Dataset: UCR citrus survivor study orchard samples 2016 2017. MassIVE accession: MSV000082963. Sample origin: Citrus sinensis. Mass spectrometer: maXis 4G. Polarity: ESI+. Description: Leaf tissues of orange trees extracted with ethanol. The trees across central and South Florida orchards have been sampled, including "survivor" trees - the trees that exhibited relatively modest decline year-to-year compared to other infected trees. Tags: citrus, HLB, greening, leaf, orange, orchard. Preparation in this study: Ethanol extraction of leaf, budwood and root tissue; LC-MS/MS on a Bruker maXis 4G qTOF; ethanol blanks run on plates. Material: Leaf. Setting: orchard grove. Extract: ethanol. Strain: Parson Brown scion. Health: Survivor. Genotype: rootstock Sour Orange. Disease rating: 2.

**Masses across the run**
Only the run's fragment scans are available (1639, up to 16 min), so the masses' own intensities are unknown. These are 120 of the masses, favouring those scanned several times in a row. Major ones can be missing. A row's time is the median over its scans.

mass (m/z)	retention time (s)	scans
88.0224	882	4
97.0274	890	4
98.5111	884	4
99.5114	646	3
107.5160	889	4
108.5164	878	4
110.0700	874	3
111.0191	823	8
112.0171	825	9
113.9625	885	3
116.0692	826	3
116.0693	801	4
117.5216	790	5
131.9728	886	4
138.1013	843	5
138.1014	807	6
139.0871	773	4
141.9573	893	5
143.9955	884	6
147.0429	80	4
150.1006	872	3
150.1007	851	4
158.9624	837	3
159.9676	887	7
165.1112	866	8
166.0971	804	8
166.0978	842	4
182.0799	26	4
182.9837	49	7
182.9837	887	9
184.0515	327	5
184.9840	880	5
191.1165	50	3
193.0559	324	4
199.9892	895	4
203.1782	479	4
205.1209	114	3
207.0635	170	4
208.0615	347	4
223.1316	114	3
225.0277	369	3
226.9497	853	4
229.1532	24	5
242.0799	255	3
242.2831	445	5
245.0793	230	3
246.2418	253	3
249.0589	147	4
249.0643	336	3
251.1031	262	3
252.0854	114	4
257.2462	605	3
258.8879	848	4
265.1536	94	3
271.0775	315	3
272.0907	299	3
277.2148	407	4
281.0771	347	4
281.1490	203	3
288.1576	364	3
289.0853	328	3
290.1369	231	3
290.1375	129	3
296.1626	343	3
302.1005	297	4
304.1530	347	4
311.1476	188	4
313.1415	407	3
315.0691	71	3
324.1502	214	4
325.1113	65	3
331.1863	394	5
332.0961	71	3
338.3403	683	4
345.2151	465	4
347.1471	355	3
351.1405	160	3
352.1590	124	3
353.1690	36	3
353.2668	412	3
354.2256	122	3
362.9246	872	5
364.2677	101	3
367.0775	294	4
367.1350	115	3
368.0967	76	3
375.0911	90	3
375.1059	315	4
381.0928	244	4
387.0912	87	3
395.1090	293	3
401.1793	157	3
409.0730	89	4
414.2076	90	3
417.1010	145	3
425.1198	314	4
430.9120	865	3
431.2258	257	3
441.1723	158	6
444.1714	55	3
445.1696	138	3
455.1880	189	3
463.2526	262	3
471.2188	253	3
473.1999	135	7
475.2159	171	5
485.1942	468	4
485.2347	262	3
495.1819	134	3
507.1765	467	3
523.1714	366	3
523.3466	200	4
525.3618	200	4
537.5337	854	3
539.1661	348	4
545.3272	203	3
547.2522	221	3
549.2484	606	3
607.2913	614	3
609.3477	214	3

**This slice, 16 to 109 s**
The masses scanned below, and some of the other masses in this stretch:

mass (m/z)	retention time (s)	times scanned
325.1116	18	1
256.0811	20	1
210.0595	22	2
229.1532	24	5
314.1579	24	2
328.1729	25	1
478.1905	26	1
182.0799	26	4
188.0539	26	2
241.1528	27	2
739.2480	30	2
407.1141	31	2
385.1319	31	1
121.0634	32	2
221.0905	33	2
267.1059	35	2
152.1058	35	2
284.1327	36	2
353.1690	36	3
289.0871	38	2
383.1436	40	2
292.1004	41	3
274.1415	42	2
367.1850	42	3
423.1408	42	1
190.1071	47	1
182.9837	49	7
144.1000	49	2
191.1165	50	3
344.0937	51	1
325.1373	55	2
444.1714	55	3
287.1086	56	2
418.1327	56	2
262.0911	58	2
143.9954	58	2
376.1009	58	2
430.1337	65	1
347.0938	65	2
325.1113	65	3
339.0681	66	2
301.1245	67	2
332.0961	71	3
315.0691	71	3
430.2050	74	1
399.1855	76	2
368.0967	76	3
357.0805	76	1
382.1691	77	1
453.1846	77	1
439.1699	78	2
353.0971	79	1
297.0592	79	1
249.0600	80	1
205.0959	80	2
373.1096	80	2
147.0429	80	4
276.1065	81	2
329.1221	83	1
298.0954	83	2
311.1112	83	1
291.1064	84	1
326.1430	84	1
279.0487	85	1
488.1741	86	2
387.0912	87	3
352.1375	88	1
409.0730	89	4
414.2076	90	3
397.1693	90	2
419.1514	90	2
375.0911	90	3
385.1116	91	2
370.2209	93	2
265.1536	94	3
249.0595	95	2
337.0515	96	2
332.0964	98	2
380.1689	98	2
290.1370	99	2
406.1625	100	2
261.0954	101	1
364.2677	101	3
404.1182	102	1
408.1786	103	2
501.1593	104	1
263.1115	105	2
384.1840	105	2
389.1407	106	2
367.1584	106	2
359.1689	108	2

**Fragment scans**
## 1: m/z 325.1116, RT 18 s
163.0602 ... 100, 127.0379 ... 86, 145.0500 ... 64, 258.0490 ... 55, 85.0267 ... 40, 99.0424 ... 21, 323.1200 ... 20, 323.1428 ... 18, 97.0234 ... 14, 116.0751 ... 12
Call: Ion formula C12H21O10+; adduct and structure open.
Peaks:
127.0379 C6H7O3+
145.0500 C6H9O4+
163.0602 C6H11O5+

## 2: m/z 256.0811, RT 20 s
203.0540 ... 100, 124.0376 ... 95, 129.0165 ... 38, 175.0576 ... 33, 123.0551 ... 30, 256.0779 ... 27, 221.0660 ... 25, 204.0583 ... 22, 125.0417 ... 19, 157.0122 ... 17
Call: Tentative composition C11H14NO6+.
Peaks:
157.0122 C6H5O5+
203.0540 C8H11O6+

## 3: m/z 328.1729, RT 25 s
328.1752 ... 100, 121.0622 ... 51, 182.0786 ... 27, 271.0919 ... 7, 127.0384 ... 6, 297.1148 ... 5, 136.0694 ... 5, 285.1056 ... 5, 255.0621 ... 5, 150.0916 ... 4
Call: No confident match or formula.

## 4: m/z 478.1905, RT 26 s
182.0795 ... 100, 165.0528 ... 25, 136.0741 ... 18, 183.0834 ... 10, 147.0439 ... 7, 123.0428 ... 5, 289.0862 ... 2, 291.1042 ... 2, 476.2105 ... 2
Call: Tentative composition C20H32NO12+.
Peaks:
123.0428 C7H7O2+
136.0741 C8H10NO+
147.0439 C9H7O2+
182.0795 C9H12NO3+

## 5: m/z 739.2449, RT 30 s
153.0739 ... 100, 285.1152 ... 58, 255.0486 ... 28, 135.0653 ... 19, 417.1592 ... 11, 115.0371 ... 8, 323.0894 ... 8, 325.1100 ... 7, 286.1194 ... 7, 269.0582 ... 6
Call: Ion C27H47O23+, likely [M+H]+ of C27H46O23; structure open. A better scan would help confirm this.
Chance of each structure for C27H46O23 [M+H]+:
6% COC1C(C(=O)O)OC(OC2C(OC3COC(OC(CO)C(O)C(O)CO)C(O)C3O)OCC(OC3OCC(O)C(O)C3O)C2O)C(O)C1O
4% COC1C(C(=O)O)OC(OC2C(OC3COC(OC4COC(OC(CO)C(O)C(O)CO)C(O)C4O)C(O)C3O)OCC(O)C2O)C(O)C1O (in silico)
90% not listed
Peaks:
135.0653 C5H11O4+
255.0486 C11H11O7+
285.1152 C10H21O9+
323.0894 C19H15O5+
325.1100 C12H21O10+
417.1592 C15H29O13+

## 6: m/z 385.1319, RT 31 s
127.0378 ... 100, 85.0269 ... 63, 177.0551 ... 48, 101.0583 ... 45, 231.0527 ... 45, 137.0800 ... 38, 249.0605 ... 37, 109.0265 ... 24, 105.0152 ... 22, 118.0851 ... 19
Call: Fragments with one fitting formula: 118.0851 C5H12NO2+.

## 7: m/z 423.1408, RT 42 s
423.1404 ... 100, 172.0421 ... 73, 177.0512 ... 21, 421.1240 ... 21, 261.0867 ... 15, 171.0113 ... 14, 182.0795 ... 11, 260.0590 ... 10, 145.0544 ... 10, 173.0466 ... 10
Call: Losses from the precursor: C6H10O5 to 261.0867. Ranked ion formulas (unconfirmed): C20H27N2O4S2+ 0.39.

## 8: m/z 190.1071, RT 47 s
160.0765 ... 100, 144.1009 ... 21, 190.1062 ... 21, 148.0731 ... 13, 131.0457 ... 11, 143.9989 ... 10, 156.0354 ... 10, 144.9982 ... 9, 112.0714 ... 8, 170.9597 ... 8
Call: Tentative composition C8H16NO4+. The call may need more than this one scan. Some main peaks are unassigned, so the spectrum may be mixed.

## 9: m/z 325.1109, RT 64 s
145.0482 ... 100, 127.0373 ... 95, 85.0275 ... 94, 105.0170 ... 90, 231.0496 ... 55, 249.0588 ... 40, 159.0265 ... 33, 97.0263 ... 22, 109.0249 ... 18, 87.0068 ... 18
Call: Ion formula C12H21O10+; adduct and structure open.
Peaks:
85.0275 C4H5O2+
87.0068 C3H3O3+
105.0170 C3H5O4+
145.0482 C6H9O4+
231.0496 C9H11O7+
249.0588 C9H13O8+

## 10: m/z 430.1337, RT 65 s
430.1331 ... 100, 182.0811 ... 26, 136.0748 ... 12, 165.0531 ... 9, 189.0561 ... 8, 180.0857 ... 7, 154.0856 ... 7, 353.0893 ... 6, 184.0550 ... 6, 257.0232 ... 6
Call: Unassigned.

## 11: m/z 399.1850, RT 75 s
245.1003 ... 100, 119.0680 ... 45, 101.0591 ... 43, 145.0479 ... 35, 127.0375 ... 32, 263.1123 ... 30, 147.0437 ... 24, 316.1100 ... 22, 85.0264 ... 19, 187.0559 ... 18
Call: Tentative composition C16H31O11+. Some main peaks are unassigned, so the spectrum may be mixed.

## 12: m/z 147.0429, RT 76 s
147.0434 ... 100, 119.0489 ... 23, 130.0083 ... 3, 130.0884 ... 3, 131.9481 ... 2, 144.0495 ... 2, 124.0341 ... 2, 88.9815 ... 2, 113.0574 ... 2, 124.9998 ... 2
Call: Tentative composition C9H7O2+.
Peaks:
119.0489 C8H7O+
147.0434 C9H7O2+ (precursor)

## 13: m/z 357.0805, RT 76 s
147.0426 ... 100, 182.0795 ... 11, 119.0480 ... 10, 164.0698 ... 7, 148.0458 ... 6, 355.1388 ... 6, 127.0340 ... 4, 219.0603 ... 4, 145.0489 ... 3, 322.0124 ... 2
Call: Tentative composition C15H17O10+. This ion alone may not settle the call.
Peaks:
119.0480 C8H7O+
147.0426 C9H7O2+

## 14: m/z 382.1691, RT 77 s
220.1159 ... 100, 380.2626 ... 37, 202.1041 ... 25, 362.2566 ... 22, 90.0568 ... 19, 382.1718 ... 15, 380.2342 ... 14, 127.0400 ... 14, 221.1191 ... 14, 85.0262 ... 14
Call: Ion formula C15H28NO10+; adduct and structure open. A better scan would help confirm this.

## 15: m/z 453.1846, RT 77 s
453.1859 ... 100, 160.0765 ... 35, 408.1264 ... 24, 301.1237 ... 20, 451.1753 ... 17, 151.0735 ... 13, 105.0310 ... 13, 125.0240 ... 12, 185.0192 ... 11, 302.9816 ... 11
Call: Ion C21H29N2O9+, likely [M+H]+ of C21H28N2O9; structure open. A better scan would help confirm this.
Peaks:
125.0240 C6H5O3+
160.0765 C10H10NO+
185.0192 C6H5N2O5+
301.1237 C9H21N2O9+
408.1264 C19H22NO9+
453.1859 C21H29N2O9+ (precursor)

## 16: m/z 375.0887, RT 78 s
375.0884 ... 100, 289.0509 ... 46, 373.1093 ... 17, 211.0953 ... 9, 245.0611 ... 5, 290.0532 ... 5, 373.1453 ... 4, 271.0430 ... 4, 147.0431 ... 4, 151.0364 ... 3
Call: Ion C13H20NaO11+, likely [M+Na]+ of C13H20O11; structure open.
Chance of each structure for C13H20O11 [M+Na]+:
15% CC(C)(OC1OC(COC(=O)CC(=O)O)C(O)C(O)C1O)C(=O)O (in silico)
85% not listed
Peaks:
147.0431 C9H7O2+
151.0364 C6H8NaO3+
245.0611 C8H14NaO7+
289.0509 C9H14NaO9+
375.0884 C13H20NaO11+ (precursor)

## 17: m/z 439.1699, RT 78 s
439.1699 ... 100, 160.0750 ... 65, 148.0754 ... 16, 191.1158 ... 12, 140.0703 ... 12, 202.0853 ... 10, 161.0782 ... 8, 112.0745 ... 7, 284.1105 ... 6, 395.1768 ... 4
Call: Ion C20H27N2O9+, likely [M+H]+ of C20H26N2O9; structure open.
Chance of each structure for C20H26N2O9 [M+H]+:
18% CNCCc1c[nH]c2ccc(OC3OC(COC(=O)CC(=O)O)C(O)C(O)C3O)cc12 (in silico)
82% not listed
Peaks:
112.0745 C6H10NO+
140.0703 C7H10NO2+
148.0754 C9H10NO+
160.0750 C10H10NO+
202.0853 C12H12NO2+
284.1105 C13H18NO6+

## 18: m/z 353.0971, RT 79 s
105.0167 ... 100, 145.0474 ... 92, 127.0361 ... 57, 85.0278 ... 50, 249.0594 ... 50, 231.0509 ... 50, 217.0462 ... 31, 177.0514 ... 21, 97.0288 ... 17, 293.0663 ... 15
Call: Fragments with one fitting formula: 105.0167 C3H5O4+.

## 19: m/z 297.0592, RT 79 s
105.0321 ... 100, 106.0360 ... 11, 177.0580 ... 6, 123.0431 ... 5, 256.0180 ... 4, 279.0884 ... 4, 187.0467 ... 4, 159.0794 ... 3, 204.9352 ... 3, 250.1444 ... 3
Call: Tentative composition C13H13O8+. A better scan would help confirm this.
Peaks:
105.0321 C7H5O+
123.0431 C7H7O2+

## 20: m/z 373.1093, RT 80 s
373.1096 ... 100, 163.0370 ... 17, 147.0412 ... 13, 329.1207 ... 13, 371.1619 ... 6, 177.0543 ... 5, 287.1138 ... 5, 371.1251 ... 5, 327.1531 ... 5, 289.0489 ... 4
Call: Tentative composition C14H22NaO10+. A better scan would help confirm this.
Peaks:
147.0412 C7H8NaO2+
163.0370 C7H8NaO3+
177.0543 C10H9O3+
287.1138 C13H19O7+
329.1207 C13H22NaO8+
373.1096 C14H22NaO10+ (precursor)

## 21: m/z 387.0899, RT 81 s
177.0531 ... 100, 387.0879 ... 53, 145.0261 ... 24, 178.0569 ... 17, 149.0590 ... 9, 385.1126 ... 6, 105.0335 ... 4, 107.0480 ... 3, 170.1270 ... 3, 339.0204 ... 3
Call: Ion C16H19O11+, likely [M+H]+ of C16H18O11; structure open. A better scan would help confirm this.
Chance of each structure for C16H18O11 [M+H]+:
26% O-Feruloylgalactaric acid, COc1cc(C=CC(=O)OC(C(=O)O)C(O)C(O)C(O)C(=O)O)ccc1O
74% not listed
Peaks:
149.0590 C9H9O2+
177.0531 C10H9O3+
387.0879 C16H19O11+ (precursor)

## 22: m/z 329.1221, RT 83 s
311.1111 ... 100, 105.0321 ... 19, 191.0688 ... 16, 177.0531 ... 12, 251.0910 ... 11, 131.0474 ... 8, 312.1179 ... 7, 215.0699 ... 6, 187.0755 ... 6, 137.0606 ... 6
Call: Ion C15H21O8+, likely [M+H]+ of C15H20O8; structure open.
Peaks:
105.0321 C7H5O+
137.0606 C8H9O2+
177.0531 C10H9O3+
187.0755 C12H11O2+
191.0688 C11H11O3+
215.0699 C13H11O3+
251.0910 C13H15O5+
311.1111 C15H19O7+

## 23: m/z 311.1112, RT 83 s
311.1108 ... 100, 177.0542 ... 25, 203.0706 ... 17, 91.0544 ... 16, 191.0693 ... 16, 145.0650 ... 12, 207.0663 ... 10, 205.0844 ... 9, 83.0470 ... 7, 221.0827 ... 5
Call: Comes out with scan 22, and the two masses fit one molecule, C15H20O8, as [M+H]+ there and [M+H-H2O]+ here. That would make the ion C15H19O7+.
Chance of each structure for C15H18O7 [M+H]+:
7% COc1cc(C=CC(=O)C2OC(CO)C(O)C2O)ccc1O
6% COCC12C3C4OC1(CC(C)=O)C2(C(=O)OC)C43C(=O)OC
87% not listed
Peaks:
91.0544 C7H7+
145.0650 C10H9O+
177.0542 C10H9O3+
191.0693 C11H11O3+
203.0706 C12H11O3+
205.0844 C12H13O3+
207.0663 C11H11O4+
311.1108 C15H19O7+ (precursor)

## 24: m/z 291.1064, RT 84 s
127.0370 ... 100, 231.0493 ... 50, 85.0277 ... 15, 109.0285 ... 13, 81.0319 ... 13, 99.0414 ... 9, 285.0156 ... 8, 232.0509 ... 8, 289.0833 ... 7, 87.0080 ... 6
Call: Tentative composition C12H19O8+. A better scan would help confirm this. Some main peaks are unassigned, so the spectrum may be mixed.

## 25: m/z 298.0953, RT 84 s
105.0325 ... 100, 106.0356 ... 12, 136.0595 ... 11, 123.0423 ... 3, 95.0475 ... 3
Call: [M+H]+ of C11H15N5O3S, probably 5'-methylthioadenosine, CSCC1OC(n2cnc3c(N)ncnc32)C(O)C1O.
Chance of each structure for C11H15N5O3S [M+H]+:
73% 5'-methylthioadenosine, CSCC1OC(n2cnc3c(N)ncnc32)C(O)C1O
27% not listed
Peaks:
105.0325 C7H5O+

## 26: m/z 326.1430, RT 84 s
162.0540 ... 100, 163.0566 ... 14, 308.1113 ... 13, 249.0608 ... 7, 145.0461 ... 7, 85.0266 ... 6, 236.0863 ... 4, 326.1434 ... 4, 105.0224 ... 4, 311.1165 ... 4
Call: Tentative composition C12H24NO9+.
Peaks:
162.0540 C9H8NO2+
249.0608 C9H13O8+
326.1434 C12H24NO9+ (precursor)

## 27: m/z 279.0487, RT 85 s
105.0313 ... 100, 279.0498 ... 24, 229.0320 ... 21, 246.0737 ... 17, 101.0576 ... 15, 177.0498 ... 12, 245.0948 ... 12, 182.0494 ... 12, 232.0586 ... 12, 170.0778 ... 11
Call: Tentative composition C13H11O7+. A better scan would help confirm this. Some main peaks are unassigned, so the spectrum may be mixed.

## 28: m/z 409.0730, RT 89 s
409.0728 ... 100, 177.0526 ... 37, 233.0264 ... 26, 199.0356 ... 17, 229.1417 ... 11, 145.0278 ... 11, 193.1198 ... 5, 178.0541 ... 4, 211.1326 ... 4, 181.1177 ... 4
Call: Elutes with scan 21, and together they fit one molecule, C16H18O11, as [M+H]+ there and [M+Na]+ here. [M+Na]+ of C16H18O11, probably O-Feruloylgalactaric acid, COc1cc(C=CC(=O)OC(C(=O)O)C(O)C(O)C(O)C(=O)O)ccc1O. Class: Organooxygen compounds.
Chance of each structure for C16H18O11 [M+Na]+:
80% O-Feruloylgalactaric acid, COc1cc(C=CC(=O)OC(C(=O)O)C(O)C(O)C(O)C(=O)O)ccc1O
20% not listed
Peaks:
145.0278 C9H5O2+
177.0526 C8H10NaO3+
199.0356 C10H8NaO3+
233.0264 C6H10NaO8+
409.0728 C16H18NaO11+ (precursor)

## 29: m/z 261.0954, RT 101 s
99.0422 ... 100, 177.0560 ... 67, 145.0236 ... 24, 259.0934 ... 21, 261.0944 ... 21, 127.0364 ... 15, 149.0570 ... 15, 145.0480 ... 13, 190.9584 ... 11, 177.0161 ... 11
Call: Losses from the precursor: C6H10O5 to 99.0422.

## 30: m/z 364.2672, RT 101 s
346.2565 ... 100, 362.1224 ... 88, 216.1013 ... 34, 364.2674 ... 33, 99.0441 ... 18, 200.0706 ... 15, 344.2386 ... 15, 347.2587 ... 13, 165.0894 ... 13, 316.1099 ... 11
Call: Tentative composition C18H38NO6+. A better scan would help confirm this.

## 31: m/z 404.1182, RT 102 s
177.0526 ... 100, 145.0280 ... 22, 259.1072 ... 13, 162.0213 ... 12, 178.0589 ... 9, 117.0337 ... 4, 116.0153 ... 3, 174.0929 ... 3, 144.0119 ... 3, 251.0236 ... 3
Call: Ion formula C16H22NO11+; adduct and structure open. This ion alone may not settle the call. Some main peaks are unassigned, so the spectrum may be mixed.

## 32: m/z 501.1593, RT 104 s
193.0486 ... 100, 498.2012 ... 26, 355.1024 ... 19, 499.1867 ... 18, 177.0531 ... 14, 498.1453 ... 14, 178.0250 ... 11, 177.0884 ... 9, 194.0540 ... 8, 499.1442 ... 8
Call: Ion C22H29O13+, likely [M+H]+ of C22H28O13; structure open.
Chance of each structure for C22H28O13 [M+H]+:
7% Cc1cc(=O)c2c(O)cc(OC3OC(C)C(OC4OC(CO)C(O)C(O)C4O)C(O)C3O)cc2o1
3% COc1cc(OC2OC(COC3OC(C)C(O)C(O)C3O)C(O)C(O)C2O)c2oc(=O)ccc2c1
90% not listed
Peaks:
177.0531 C10H9O3+
193.0486 C10H9O4+
355.1024 C16H19O9+

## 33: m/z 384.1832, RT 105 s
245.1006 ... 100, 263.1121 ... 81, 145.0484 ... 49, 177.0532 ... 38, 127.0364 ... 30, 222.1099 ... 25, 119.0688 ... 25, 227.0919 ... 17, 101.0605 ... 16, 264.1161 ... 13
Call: Tentative composition C15H30NO10+. This ion alone may not settle the call.
Peaks:
101.0605 C5H9O2+
119.0688 C5H11O3+
145.0484 C6H9O4+
177.0532 C10H9O3+
263.1121 C11H19O7+

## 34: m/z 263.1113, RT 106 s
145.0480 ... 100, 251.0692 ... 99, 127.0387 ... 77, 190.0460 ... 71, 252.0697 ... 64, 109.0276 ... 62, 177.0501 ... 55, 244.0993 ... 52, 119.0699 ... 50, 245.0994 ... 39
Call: Tentative composition C11H19O7+.

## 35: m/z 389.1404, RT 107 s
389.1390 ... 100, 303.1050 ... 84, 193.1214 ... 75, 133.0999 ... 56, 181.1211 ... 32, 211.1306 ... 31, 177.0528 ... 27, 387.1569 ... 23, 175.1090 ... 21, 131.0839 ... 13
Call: Ion C15H26NaO10+, likely [M+Na]+ of C15H26O10; structure open. A better scan would help confirm this.
Peaks:
175.1090 C10H16NaO+
193.1214 C12H17O2+
389.1390 C15H26NaO10+ (precursor)

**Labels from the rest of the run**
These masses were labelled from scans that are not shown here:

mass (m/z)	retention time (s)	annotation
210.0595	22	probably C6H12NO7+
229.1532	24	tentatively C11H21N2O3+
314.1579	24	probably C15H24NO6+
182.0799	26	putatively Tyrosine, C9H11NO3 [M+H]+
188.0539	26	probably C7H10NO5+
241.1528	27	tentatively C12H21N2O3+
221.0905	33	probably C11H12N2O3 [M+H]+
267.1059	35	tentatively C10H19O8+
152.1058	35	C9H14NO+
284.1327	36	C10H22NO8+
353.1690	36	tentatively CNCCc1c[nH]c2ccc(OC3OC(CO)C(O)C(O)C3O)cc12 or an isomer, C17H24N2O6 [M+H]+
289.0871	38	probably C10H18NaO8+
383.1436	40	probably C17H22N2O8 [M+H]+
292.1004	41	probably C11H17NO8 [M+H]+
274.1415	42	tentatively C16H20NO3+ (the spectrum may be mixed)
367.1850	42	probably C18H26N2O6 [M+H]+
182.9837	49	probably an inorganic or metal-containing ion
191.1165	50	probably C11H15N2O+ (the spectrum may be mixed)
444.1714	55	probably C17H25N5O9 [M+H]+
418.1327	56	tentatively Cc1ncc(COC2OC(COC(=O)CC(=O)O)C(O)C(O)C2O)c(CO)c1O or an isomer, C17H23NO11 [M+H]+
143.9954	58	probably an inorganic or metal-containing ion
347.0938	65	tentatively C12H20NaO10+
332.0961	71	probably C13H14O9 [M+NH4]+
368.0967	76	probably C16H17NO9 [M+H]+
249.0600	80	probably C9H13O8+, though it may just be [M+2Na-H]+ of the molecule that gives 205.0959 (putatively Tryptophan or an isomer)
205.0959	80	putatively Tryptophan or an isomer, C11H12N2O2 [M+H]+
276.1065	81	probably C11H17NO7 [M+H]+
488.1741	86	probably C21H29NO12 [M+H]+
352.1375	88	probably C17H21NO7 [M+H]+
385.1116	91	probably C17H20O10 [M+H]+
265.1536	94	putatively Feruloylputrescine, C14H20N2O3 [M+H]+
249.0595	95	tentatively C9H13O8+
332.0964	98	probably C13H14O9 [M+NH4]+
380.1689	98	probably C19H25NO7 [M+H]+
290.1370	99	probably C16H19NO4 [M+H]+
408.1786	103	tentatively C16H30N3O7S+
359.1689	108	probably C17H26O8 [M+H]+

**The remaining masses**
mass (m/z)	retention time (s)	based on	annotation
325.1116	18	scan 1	C12H21O10+
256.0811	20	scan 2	tentatively C11H14NO6+
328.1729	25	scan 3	no label
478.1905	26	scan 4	tentatively C20H32NO12+
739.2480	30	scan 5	probably C27H46O23 [M+H]+
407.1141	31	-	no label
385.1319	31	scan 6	no label
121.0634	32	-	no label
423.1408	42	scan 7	no label
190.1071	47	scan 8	tentatively C8H16NO4+ (the spectrum may be mixed)
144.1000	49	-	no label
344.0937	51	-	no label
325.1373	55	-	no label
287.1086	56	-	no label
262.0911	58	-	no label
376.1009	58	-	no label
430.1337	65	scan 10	no label
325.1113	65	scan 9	C12H21O10+
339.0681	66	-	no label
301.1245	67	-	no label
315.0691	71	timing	probably [M+H]+ of the molecule that gives 332.0961 (C13H14O9)
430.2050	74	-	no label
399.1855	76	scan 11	tentatively C16H31O11+ (the spectrum may be mixed)
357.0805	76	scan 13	tentatively C15H17O10+
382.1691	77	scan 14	probably C15H28NO10+
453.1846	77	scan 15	probably C21H28N2O9 [M+H]+
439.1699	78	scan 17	probably C20H26N2O9 [M+H]+
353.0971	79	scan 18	no label
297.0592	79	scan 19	tentatively C13H13O8+
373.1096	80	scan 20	tentatively C14H22NaO10+
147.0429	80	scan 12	tentatively C9H7O2+
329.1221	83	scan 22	probably C15H20O8 [M+H]+
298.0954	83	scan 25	likely 5'-methylthioadenosine, C11H15N5O3S [M+H]+
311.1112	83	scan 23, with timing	probably [M+H-H2O]+ of the molecule that gives 329.1221 (C15H20O8)
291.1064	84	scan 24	tentatively C12H19O8+ (the spectrum may be mixed)
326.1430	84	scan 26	tentatively C12H24NO9+
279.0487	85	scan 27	tentatively C13H11O7+ (the spectrum may be mixed)
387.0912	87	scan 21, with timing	probably [M+H]+ of the molecule that gives 409.0730 (likely O-Feruloylgalactaric acid)
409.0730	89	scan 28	likely O-Feruloylgalactaric acid, C16H18O11 [M+Na]+
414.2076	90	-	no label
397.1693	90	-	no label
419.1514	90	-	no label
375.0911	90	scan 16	probably C13H20O11 [M+Na]+
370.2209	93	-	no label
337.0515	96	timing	probably [M+Na]+ of the molecule that gives 332.0964 (C13H14O9)
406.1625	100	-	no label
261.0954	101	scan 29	no label
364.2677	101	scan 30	tentatively C18H38NO6+
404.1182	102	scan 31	probably C16H22NO11+ (the spectrum may be mixed)
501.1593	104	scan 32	probably C22H28O13 [M+H]+
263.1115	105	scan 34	tentatively C11H19O7+
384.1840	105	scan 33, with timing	probably [M+NH4]+ of the molecule that gives 389.1407 (C15H26O10)
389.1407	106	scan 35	probably C15H26O10 [M+Na]+
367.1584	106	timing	probably [M+H]+ of the molecule that gives 389.1407 (C15H26O10)

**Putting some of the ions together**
- At 71 s, 2 masses probably come from one molecule, C13H14O9: 332.0961 [M+NH4]+ and 315.0691 [M+H]+.
- At 83 s, 2 masses probably come from one molecule, C15H20O8: 329.1221 [M+H]+ and 311.1112 [M+H-H2O]+.
- At 89 s, 2 masses probably come from one molecule, likely O-Feruloylgalactaric acid (C16H18O11): 409.0730 [M+Na]+ and 387.0912 [M+H]+.
- At 98 s, 2 masses probably come from one molecule, C13H14O9: 332.0964 [M+NH4]+ and 337.0515 [M+Na]+.
- At 106 s, 3 masses probably come from one molecule, C15H26O10: 389.1407 [M+Na]+, 367.1584 [M+H]+ and 384.1840 [M+NH4]+.